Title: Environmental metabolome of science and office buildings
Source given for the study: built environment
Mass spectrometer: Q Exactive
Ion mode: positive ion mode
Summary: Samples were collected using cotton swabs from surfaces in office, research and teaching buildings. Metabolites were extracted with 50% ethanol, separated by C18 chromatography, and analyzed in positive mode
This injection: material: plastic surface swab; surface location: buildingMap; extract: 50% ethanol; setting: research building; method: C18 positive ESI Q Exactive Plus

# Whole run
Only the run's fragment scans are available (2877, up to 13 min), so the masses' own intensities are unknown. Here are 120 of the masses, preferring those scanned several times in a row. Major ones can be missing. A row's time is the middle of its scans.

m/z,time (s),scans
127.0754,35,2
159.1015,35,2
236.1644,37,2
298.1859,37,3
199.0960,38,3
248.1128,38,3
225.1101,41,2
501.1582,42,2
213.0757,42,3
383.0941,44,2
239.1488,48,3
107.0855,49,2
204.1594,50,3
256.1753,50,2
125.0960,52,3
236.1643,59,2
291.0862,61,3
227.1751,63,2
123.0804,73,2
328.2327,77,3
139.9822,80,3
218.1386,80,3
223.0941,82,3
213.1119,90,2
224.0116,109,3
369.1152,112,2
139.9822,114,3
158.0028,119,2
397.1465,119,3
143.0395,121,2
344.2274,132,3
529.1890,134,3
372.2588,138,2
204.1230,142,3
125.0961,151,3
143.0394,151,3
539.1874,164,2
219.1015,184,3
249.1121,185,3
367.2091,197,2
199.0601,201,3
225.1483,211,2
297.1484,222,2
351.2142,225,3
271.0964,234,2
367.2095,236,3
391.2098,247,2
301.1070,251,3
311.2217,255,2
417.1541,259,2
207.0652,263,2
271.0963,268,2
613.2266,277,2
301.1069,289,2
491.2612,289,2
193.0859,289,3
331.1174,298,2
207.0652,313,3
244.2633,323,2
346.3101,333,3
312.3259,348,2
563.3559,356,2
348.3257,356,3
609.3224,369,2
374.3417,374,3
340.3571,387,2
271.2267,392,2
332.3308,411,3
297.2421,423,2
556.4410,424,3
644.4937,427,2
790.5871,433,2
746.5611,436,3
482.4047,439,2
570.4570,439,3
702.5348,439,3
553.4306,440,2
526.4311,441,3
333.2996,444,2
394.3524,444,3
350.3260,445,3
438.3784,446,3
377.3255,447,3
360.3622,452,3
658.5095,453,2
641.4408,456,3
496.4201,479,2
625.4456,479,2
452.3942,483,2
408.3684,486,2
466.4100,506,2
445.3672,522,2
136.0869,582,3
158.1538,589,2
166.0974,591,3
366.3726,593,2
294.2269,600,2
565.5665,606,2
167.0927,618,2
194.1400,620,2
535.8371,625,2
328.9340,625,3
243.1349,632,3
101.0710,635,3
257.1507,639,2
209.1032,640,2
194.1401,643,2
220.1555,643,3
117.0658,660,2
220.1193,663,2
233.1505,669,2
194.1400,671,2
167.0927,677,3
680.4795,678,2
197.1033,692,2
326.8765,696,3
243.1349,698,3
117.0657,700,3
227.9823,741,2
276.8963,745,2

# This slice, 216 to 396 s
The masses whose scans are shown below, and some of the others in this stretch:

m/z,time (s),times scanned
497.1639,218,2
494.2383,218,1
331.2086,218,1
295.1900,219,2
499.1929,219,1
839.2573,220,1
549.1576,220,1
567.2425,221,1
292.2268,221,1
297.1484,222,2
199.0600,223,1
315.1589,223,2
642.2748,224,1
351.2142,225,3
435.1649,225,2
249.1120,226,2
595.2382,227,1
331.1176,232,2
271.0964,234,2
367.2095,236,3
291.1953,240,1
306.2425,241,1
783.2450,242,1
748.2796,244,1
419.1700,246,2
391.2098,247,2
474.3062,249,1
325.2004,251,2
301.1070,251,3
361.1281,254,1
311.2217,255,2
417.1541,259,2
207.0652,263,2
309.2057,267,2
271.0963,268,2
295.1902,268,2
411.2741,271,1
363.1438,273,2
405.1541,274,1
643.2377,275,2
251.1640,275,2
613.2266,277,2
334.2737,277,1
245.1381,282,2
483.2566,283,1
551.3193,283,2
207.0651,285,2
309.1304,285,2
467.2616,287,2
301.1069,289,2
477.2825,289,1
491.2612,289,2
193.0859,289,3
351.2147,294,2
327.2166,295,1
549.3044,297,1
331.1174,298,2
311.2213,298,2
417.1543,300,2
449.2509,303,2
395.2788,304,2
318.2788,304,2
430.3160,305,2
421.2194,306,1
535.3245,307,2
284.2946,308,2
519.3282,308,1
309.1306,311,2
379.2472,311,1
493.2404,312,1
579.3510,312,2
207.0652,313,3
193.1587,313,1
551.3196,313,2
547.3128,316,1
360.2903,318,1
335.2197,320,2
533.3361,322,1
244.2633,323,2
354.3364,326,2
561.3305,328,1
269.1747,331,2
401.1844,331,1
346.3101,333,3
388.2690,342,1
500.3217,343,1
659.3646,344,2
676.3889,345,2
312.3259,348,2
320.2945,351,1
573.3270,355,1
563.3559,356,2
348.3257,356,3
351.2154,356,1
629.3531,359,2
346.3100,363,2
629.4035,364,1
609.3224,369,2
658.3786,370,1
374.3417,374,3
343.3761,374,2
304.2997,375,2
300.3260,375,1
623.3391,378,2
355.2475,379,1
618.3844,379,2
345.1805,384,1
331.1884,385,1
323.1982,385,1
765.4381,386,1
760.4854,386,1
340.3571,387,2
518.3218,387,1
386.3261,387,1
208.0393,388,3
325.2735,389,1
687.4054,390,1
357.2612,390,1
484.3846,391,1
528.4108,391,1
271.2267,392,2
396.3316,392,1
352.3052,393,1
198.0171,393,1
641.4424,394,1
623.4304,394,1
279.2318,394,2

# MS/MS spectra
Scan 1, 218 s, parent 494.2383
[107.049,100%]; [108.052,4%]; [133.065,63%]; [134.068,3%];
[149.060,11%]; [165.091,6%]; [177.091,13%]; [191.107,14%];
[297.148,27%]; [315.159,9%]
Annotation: C25H32O9, seen as [M+NH4]+. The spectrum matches 1,7-bis(4-hydroxyphenyl)-5-[(2R,3R,4S,5S,6R)-3,4,5-trihydroxy-6-(hydroxymethyl)oxan-2-yl]oxyheptan-3-one, O=C(CCc1ccc(O)cc1)CC(CCc1ccc(O)cc1)OC1OC(CO)C(O)C(O)C1O (MSI level 2). Regioisomers cannot be ruled out by MS2.

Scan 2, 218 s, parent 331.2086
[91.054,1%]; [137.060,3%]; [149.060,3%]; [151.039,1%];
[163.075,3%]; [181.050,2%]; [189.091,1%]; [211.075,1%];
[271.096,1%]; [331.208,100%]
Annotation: Composition C15H32NaO6+; not identified further. This ion alone may not settle the call.

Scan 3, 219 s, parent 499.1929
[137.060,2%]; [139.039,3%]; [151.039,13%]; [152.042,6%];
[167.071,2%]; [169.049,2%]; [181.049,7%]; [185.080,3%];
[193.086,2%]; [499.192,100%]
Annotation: Comes out with scan 1, and the two masses fit one molecule, C25H32O9, as [M+NH4]+ there and [M+Na]+ here. From this scan alone: [M+Na]+ of C25H32O9; probably O=C(CCc1ccc(O)cc1)CC(CCc1ccc(O)cc1)OC1OC(CO)C(O)C(O)C1O or a near isomer. Confidence 0.74. Likely class: Diarylheptanoids. This ion alone may not settle the call.

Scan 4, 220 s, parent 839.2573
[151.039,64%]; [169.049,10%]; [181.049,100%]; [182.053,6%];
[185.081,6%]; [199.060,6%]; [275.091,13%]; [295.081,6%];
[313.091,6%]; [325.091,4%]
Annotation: Composition C38H47O21+; not identified further. Confidence 0.94. Likely class: Tannins.

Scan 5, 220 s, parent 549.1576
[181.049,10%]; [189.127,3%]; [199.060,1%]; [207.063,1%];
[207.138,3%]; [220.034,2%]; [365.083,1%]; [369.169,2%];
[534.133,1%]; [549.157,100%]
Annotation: Tentatively COc1cc(C(=O)OCC2OC(Oc3cc(OC)c(OC)c(OC)c3)C(O)C(O)C2O)cc(OC)c1O or a related isomer (C24H30O13, [M+Na]+). Confidence 0.52. Likely class: Tannins.
Structure candidates for C24H30O13 [M+Na]+, most likely first: COc1cc(C(=O)OCC2OC(Oc3cc(OC)c(OC)c(OC)c3)C(O)C(O)C2O)cc(OC)c1O: 0.19; COc1cc(OC)c(OC2OC(COC(=O)c3cc(OC)c(O)c(OC)c3)C(O)C(O)C2O)c(OC)c1 (in silico): 0.03; something else: 0.78

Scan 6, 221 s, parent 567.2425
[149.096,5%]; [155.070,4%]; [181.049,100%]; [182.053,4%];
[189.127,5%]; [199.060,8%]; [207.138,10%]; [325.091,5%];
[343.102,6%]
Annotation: Ion formula probably C28H39O12+. Confidence 0.83.

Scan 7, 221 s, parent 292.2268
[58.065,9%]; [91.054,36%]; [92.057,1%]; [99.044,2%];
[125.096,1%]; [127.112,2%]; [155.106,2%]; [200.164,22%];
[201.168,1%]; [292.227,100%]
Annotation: Composition C18H30NO2+; not identified further. Confidence 1.00. Likely class: Benzene and substituted derivatives.

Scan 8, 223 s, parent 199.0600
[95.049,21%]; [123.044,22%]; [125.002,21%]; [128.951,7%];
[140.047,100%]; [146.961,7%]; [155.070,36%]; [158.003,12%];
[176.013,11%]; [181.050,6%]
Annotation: Tentatively Syringic acid, COc1cc(C(=O)O)cc(OC)c1O or a related isomer (C9H10O5, [M+H]+). Confidence 0.52. Likely class: Benzene and substituted derivatives.
Structure candidates for C9H10O5 [M+H]+, most likely first: Syringic acid, COc1cc(C(=O)O)cc(OC)c1O: 0.40; 3-Hydroxy-4,5-dimethoxybenzoic acid, COc1cc(C(=O)O)cc(O)c1OC: 0.18; something else: 0.42

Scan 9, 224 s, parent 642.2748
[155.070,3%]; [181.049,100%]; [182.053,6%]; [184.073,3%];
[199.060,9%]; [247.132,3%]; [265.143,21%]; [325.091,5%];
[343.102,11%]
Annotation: Tentatively COc1cc(C(=O)OCC2OC(OC3CC4(C)COC(C)(C3)C4(O)C=CC(C)=CC(=O)O)C(O)C(O)C2O)cc(OC)c1O or a related isomer (C30H40O14, [M+NH4]+). Confidence 0.57.

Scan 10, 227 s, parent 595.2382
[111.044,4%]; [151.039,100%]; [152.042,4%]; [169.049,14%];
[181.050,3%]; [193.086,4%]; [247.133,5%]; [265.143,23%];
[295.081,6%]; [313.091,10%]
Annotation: Ion formula probably C29H39O13+. Confidence 0.81.

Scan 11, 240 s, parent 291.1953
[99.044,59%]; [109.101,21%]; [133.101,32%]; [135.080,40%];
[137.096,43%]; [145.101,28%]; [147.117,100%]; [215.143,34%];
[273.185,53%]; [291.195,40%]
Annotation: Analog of androstanedione (CC12CCC3C(CCC4CC(=O)CCC43C)C1CCC2=O); mass difference +1.9793, +O -CH2. Ion C18H27O3+, neutral C18H26O3. The scaffold is a hypothesis.

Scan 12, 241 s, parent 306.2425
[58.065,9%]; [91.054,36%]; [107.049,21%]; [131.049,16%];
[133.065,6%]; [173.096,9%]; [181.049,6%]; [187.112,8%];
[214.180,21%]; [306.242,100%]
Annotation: C19H32NO2+; most likely C19H32NO2 as [M]+. No structure assigned. Confidence 0.93.
Structure candidates for C19H32NO2 [M]+, most likely first: C[N+](C)(CCCCCCCCCC(=O)O)Cc1ccccc1 (in silico): 0.14; something else: 0.86

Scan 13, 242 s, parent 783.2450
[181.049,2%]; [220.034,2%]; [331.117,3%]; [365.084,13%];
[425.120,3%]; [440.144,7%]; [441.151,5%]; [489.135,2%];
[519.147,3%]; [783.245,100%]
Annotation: C37H44NaO17+; most likely C37H44O17 as [M+Na]+. No structure assigned. Confidence 0.93.
Structure candidates for C37H44O17 [M+Na]+, most likely first: COc1cc(C(=O)OCC2OC(Oc3c(OC)cc(C4OCC5C(c6cc(OC)c(O)c(OC)c6)OCC45)cc3OC)C(O)C(O)C2O)cc(OC)c1O (in silico): 0.18; something else: 0.82

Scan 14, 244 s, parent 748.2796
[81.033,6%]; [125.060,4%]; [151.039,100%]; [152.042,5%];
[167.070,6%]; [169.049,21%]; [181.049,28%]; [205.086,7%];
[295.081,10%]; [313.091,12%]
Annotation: Ranked ion formulas (unconfirmed): C36H46NO16+ 0.50. Small ions: 169.049 C8H9O4+, 81.033 C5H5O+.

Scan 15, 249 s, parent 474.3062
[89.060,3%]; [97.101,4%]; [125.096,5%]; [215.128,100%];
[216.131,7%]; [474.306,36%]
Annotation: Ion formula probably C24H44NO8+. Confidence 0.57.

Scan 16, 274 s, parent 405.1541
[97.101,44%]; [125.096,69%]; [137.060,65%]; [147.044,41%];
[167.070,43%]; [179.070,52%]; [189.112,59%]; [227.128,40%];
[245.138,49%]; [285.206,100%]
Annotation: C21H25O8+; most likely C21H24O8 as [M+H]+. No structure assigned. Confidence 0.77.
Structure candidates for C21H24O8 [M+H]+, most likely first: Nitidanin, COc1cc(C2Oc3cc(C=CCO)cc(OC)c3OC2CO)cc(OC)c1O: 0.14; something else: 0.86

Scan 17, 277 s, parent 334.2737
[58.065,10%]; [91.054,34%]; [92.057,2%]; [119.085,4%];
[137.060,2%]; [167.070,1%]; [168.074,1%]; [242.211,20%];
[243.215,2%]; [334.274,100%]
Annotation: C21H36NO2+; most likely C21H36NO2 as [M]+. No structure assigned. Confidence 0.96. Likely class: Benzene and substituted derivatives.
Structure candidates for C21H36NO2 [M]+, most likely first: C[N+](C)(CCCCCCCCCCCC(=O)O)Cc1ccccc1 (in silico): 0.20; something else: 0.80

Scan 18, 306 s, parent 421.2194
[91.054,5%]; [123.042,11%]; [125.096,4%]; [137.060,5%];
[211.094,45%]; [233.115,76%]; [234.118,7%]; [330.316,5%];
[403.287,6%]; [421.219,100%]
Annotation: C21H34NaO7+; most likely C21H34O7 as [M+Na]+. No structure assigned. Confidence 0.96.

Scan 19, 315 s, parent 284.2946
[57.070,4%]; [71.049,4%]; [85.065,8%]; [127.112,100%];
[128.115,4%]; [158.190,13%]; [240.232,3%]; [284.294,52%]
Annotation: Composition C18H38NO+; not identified further. Confidence 0.99.

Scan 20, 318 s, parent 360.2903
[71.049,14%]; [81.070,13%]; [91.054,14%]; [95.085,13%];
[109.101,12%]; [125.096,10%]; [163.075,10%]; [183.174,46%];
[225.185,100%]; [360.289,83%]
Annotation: Ion formula probably C23H38NO2+. Confidence 0.78.

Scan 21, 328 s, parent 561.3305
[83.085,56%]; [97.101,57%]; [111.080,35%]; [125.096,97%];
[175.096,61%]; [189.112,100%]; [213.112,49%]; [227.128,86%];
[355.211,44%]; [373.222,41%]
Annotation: Formula C27H41FN8O4 ([M+H]+), rings plus double bonds: 11. No structure assigned.

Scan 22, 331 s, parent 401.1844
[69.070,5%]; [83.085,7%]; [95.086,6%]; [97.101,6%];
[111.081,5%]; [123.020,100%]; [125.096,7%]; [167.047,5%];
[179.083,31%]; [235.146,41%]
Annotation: Likely calcium adduct ion: CaC18H33O7+. Confidence 0.55.

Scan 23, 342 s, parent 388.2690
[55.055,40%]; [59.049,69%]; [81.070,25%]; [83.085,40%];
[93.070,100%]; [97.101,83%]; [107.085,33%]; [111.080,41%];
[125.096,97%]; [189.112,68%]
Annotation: C20H38NO6+; most likely C20H34O6 as [M+NH4]+. No structure assigned. Confidence 0.81.

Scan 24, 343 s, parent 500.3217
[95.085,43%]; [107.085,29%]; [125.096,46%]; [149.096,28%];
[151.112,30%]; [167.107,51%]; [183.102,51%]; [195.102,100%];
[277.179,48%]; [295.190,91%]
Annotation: C26H46NO8+; most likely C26H42O8 as [M+NH4]+. No structure assigned. Confidence 0.94.

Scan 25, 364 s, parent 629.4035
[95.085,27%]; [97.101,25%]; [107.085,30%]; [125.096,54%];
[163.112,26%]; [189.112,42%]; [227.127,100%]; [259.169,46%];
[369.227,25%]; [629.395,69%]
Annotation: Ranked ion formulas (unconfirmed): C37H57O8+ 0.63. Top candidate: [M+H]+ of C37H56O8. Small ions: 163.112 C11H15O+, 125.096 C8H13O+, 107.085 C8H11+, 97.101 C7H13+, 95.085 C7H11+.

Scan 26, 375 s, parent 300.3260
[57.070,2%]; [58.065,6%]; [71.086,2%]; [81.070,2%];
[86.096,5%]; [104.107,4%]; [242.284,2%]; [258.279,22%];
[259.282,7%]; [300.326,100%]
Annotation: Composition C19H42NO+; not identified further. Confidence 0.97. Likely class: Organonitrogen compounds.
Structure candidates for C19H42NO [M]+, most likely first: 2-hydroxypropyl-dimethyl-tetradecylazanium, CCCCCCCCCCCCCC[N+](C)(C)CC(C)O: 0.19; something else: 0.81

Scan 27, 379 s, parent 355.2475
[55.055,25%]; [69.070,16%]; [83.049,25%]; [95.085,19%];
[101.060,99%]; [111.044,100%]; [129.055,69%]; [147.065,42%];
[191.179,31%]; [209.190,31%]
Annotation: Composition C20H35O5+; not identified further. Confidence 0.98.

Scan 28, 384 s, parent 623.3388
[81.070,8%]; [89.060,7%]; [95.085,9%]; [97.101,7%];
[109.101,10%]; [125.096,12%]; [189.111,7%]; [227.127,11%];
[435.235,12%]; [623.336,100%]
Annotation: Small ions: 125.096 C8H13O+, 109.101 C8H13+, 97.101 C7H13+, 95.085 C7H11+, 81.070 C6H9+.

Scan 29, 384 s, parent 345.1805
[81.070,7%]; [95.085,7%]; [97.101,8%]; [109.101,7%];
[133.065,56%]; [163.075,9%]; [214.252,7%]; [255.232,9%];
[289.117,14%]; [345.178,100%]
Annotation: [M+Na]+ of C15H31O5P; best candidate, uncertain: butyl 3-dibutoxyphosphorylpropanoate, CCCCOC(=O)CCP(=O)(OCCCC)OCCCC. Confidence 0.67. Likely class: Organic phosphonic acids and derivatives. This ion alone may not settle the call.

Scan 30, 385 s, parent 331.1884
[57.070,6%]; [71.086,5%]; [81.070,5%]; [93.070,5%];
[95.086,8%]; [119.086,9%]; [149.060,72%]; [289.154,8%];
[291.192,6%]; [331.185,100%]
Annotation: Small ions: 119.086 C9H11+, 95.086 C7H11+, 81.070 C6H9+, 71.086 C5H11+, 57.070 C4H9+.

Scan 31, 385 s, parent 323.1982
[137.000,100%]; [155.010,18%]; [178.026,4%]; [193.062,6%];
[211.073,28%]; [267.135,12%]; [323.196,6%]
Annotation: Elutes with scan 29, and together they fit one molecule, C15H31O5P, as [M+Na]+ there and [M+H]+ here. Going by this scan only: Composition C17H32KO3+; not identified further. This ion alone may not settle the call. Confidence 0.95.

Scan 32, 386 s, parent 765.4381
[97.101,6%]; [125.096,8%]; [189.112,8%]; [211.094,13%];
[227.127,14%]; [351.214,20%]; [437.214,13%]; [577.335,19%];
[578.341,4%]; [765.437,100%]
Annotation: C39H66NaO13+; most likely C39H66O13 as [M+Na]+. No structure assigned. Confidence 0.81.

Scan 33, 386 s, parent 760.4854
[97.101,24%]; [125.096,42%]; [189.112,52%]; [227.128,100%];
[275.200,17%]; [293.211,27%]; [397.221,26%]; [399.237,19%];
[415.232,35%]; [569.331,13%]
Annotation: Elutes with scan 32, and together they fit one molecule, C39H66O13, as [M+Na]+ there and [M+NH4]+ here. That would make the ion C39H70NO13+.

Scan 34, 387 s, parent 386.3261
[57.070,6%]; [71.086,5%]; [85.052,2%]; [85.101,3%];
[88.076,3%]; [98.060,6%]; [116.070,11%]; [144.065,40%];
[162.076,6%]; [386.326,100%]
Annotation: Composition C22H44NO4+; not identified further. Confidence 0.93.

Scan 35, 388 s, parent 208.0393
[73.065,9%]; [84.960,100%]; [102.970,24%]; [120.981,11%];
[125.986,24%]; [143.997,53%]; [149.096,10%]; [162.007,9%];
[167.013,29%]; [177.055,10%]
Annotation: Likely calcium adduct ion: CaC7H10N3O2+. Confidence 0.63.

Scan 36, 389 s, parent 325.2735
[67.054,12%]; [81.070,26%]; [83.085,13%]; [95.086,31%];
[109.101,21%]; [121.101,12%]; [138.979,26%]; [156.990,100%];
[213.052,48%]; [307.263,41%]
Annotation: C20H37O3+; most likely C20H36O3 as [M+H]+. No structure assigned. Confidence 0.75.

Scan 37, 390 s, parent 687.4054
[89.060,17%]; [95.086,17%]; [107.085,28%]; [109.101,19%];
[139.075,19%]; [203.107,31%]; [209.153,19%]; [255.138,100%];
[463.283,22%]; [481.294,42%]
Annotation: Small ions: 109.101 C8H13+, 107.085 C8H11+, 95.086 C7H11+, 89.060 C4H9O2+. Often a marker: 89.060 (polyethylene glycol unit); isomers are possible.

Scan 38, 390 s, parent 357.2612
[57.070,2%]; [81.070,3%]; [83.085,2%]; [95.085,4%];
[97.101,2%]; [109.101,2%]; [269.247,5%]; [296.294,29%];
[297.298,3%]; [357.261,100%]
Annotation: Ion formula probably C18H38NaO5+.

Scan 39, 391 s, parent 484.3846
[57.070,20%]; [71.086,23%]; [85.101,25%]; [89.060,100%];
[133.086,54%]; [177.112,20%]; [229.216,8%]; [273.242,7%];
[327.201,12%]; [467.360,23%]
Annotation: Tentatively CCCCCCCCCCOCCOCCOCCOCCOCCOCCOCCO or a related isomer (C24H50O8, [M+NH4]+). Confidence 0.67. Likely class: Organooxygen compounds.

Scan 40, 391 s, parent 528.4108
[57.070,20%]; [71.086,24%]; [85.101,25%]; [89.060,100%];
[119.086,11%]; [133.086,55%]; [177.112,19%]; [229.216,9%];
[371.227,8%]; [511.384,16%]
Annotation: Tentatively CCCCCCCCCCOCCOCCOCCOCCOCCOCCOCCOCCO or a related isomer (C26H54O9, [M+NH4]+). Confidence 0.70. Likely class: Organooxygen compounds.

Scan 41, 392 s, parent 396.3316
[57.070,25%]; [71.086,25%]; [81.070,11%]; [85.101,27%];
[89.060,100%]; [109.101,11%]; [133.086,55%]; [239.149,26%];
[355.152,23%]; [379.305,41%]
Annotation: Tentatively 2-[2-[2-[2-(2-decoxyethoxy)ethoxy]ethoxy]ethoxy]ethanol, CCCCCCCCCCOCCOCCOCCOCCOCCO or a related isomer (C20H42O6, [M+NH4]+). Confidence 0.51.
Structure candidates for C20H42O6 [M+NH4]+, most likely first: 2-[2-[2-[2-(2-decoxyethoxy)ethoxy]ethoxy]ethoxy]ethanol, CCCCCCCCCCOCCOCCOCCOCCOCCO: 0.42; CCCCCCC(C)CCOCCOCCOCCOCCOCCO: 0.03; something else: 0.55

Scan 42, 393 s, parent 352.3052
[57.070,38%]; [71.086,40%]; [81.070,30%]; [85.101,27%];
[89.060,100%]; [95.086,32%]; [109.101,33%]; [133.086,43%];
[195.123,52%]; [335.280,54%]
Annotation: Ion formula probably C18H42NO5+. Confidence 0.57.
Structure candidates for C18H38O5 [M+NH4]+, most likely first: 2-[2-[2-(2-decoxyethoxy)ethoxy]ethoxy]ethanol, CCCCCCCCCCOCCOCCOCCOCCO: 0.14; something else: 0.86

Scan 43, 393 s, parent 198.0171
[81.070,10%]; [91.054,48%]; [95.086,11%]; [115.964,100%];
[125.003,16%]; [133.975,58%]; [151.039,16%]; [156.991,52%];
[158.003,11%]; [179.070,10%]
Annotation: No confident match or formula.

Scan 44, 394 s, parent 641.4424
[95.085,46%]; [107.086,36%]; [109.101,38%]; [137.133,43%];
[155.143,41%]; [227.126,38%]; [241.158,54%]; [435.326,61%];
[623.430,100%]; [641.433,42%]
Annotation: Ranked ion formulas (unconfirmed): C40H57N4O3+ 0.10. Losses from the precursor: H2O to 623.430. Small ions: 155.143 C10H19O+, 137.133 C10H17+, 109.101 C8H13+, 107.086 C8H11+, 95.085 C7H11+.

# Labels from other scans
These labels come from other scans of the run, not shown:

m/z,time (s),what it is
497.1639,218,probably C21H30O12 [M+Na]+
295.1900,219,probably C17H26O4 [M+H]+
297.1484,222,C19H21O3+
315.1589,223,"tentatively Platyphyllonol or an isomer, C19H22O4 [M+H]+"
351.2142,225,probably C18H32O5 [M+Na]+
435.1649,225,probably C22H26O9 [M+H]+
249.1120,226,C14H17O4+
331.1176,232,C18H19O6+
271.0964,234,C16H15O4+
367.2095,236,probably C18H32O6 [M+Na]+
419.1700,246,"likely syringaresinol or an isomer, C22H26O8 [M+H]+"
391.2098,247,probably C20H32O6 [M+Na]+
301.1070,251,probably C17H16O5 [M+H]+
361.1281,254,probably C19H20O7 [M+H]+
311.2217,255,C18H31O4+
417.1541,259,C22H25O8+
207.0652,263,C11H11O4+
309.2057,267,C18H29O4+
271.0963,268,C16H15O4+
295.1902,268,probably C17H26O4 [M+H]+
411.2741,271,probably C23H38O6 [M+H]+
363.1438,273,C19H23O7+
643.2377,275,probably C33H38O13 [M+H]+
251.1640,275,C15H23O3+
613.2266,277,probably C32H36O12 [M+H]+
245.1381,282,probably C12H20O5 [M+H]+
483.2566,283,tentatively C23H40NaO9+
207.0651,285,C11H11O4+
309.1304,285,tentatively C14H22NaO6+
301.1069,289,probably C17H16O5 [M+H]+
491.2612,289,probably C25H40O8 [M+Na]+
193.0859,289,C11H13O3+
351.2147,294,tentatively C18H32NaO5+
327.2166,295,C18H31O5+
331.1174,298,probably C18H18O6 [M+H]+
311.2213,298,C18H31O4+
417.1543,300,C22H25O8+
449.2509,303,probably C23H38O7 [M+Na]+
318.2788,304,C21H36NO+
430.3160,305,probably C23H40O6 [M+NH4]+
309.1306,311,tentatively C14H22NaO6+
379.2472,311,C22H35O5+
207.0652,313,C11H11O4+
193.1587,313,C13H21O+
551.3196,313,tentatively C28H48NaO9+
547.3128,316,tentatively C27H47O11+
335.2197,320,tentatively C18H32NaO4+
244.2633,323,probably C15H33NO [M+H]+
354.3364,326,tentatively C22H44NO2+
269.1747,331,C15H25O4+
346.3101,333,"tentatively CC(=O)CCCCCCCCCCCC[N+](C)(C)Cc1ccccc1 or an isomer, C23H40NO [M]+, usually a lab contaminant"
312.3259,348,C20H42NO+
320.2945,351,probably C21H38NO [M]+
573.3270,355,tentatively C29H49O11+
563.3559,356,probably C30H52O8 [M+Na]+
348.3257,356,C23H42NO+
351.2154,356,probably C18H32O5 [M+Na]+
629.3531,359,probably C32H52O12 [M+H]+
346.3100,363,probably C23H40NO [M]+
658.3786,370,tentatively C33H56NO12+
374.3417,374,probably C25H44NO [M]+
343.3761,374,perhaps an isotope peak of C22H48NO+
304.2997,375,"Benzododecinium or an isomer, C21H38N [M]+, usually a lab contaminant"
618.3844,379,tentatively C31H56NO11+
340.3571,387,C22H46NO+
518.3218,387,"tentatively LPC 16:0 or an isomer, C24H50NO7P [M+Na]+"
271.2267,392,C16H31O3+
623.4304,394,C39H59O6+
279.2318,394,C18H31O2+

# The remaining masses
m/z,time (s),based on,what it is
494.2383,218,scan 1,"putatively 1,7-bis(4-hydroxyphenyl)-5-[(2R,3R,4S,5S,6R)-3,4,5-trihydroxy-6-(hydroxymethyl)oxan-2-yl]oxyheptan-3-one or an isomer, C25H32O9 [M+NH4]+"
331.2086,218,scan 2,probably C15H32NaO6+
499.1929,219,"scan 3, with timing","likely O=C(CCc1ccc(O)cc1)CC(CCc1ccc(O)cc1)OC1OC(CO)C(O)C(O)C1O or an isomer, C25H32O9 [M+Na]+, though it may just be [M+Na]+ of the molecule that gives 494.2383 (C25H32O9)"
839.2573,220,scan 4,C38H47O21+
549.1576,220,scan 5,"tentatively COc1cc(C(=O)OCC2OC(Oc3cc(OC)c(OC)c(OC)c3)C(O)C(O)C2O)cc(OC)c1O or an isomer, C24H30O13 [M+Na]+"
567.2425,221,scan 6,tentatively C28H39O12+
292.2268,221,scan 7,C18H30NO2+
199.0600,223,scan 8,"tentatively Syringic acid or an isomer, C9H10O5 [M+H]+"
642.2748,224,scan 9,"tentatively COc1cc(C(=O)OCC2OC(OC3CC4(C)COC(C)(C3)C4(O)C=CC(C)=CC(=O)O)C(O)C(O)C2O)cc(OC)c1O or an isomer, C30H40O14 [M+NH4]+"
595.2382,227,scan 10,tentatively C29H39O13+
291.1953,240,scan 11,C18H27O3+
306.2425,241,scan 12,probably C19H32NO2 [M]+
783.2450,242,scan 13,probably C37H44O17 [M+Na]+
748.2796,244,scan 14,unlabelled
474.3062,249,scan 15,tentatively C24H44NO8+
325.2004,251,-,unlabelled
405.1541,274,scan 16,probably C21H24O8 [M+H]+
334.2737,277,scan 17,probably C21H36NO2 [M]+
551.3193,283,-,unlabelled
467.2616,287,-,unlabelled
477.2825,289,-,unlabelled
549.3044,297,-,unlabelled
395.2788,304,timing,probably [M+H-H2O]+ of the molecule that gives 430.3160 (C23H40O6)
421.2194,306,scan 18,probably C21H34O7 [M+Na]+
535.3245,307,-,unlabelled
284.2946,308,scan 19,C18H38NO+
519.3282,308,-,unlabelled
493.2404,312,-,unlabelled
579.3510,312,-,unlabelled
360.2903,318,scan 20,tentatively C23H38NO2+
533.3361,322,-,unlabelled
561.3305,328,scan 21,probably C27H41FN8O4 [M+H]+
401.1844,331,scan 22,probably a calcium adduct ion
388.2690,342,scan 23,probably C20H34O6 [M+NH4]+
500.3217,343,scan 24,probably C26H42O8 [M+NH4]+
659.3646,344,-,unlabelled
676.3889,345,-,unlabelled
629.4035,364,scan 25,unlabelled
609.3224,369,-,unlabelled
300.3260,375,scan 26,C19H42NO+
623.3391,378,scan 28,unlabelled
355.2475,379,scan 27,C20H35O5+
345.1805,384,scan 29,"tentatively butyl 3-dibutoxyphosphorylpropanoate, C15H31O5P [M+Na]+, usually a lab contaminant"
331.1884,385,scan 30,unlabelled
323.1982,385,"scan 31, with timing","probably C17H32KO3+, though it may just be [M+H]+ of the molecule that gives 345.1805 (tentatively butyl 3-dibutoxyphosphorylpropanoate), usually a lab contaminant"
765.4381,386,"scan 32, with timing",probably [M+Na]+ of the molecule that gives 760.4854 (C39H66O13)
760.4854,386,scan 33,probably C39H66O13 [M+NH4]+
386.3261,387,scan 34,C22H44NO4+
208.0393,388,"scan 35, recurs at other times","probably a calcium adduct ion (perhaps background, or a peak's tail)"
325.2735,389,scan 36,probably C20H36O3 [M+H]+
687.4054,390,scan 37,unlabelled
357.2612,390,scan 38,tentatively C18H38NaO5+
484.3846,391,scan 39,"tentatively CCCCCCCCCCOCCOCCOCCOCCOCCOCCOCCO or an isomer, C24H50O8 [M+NH4]+, usually a lab contaminant"
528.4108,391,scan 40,"tentatively CCCCCCCCCCOCCOCCOCCOCCOCCOCCOCCOCCO or an isomer, C26H54O9 [M+NH4]+, usually a lab contaminant"
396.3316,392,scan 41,"tentatively 2-[2-[2-[2-(2-decoxyethoxy)ethoxy]ethoxy]ethoxy]ethanol or an isomer, C20H42O6 [M+NH4]+, usually a lab contaminant"
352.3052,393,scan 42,tentatively C18H42NO5+
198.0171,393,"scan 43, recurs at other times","unlabelled (perhaps background, or a peak's tail)"
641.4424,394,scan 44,unlabelled

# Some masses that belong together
- At 305 s, 2 masses probably come from one molecule, C23H40O6: 430.3160 [M+NH4]+ and 395.2788 [M+H-H2O]+.
- At 386 s, 2 masses probably come from one molecule, C39H66O13: 760.4854 [M+NH4]+ and 765.4381 [M+Na]+.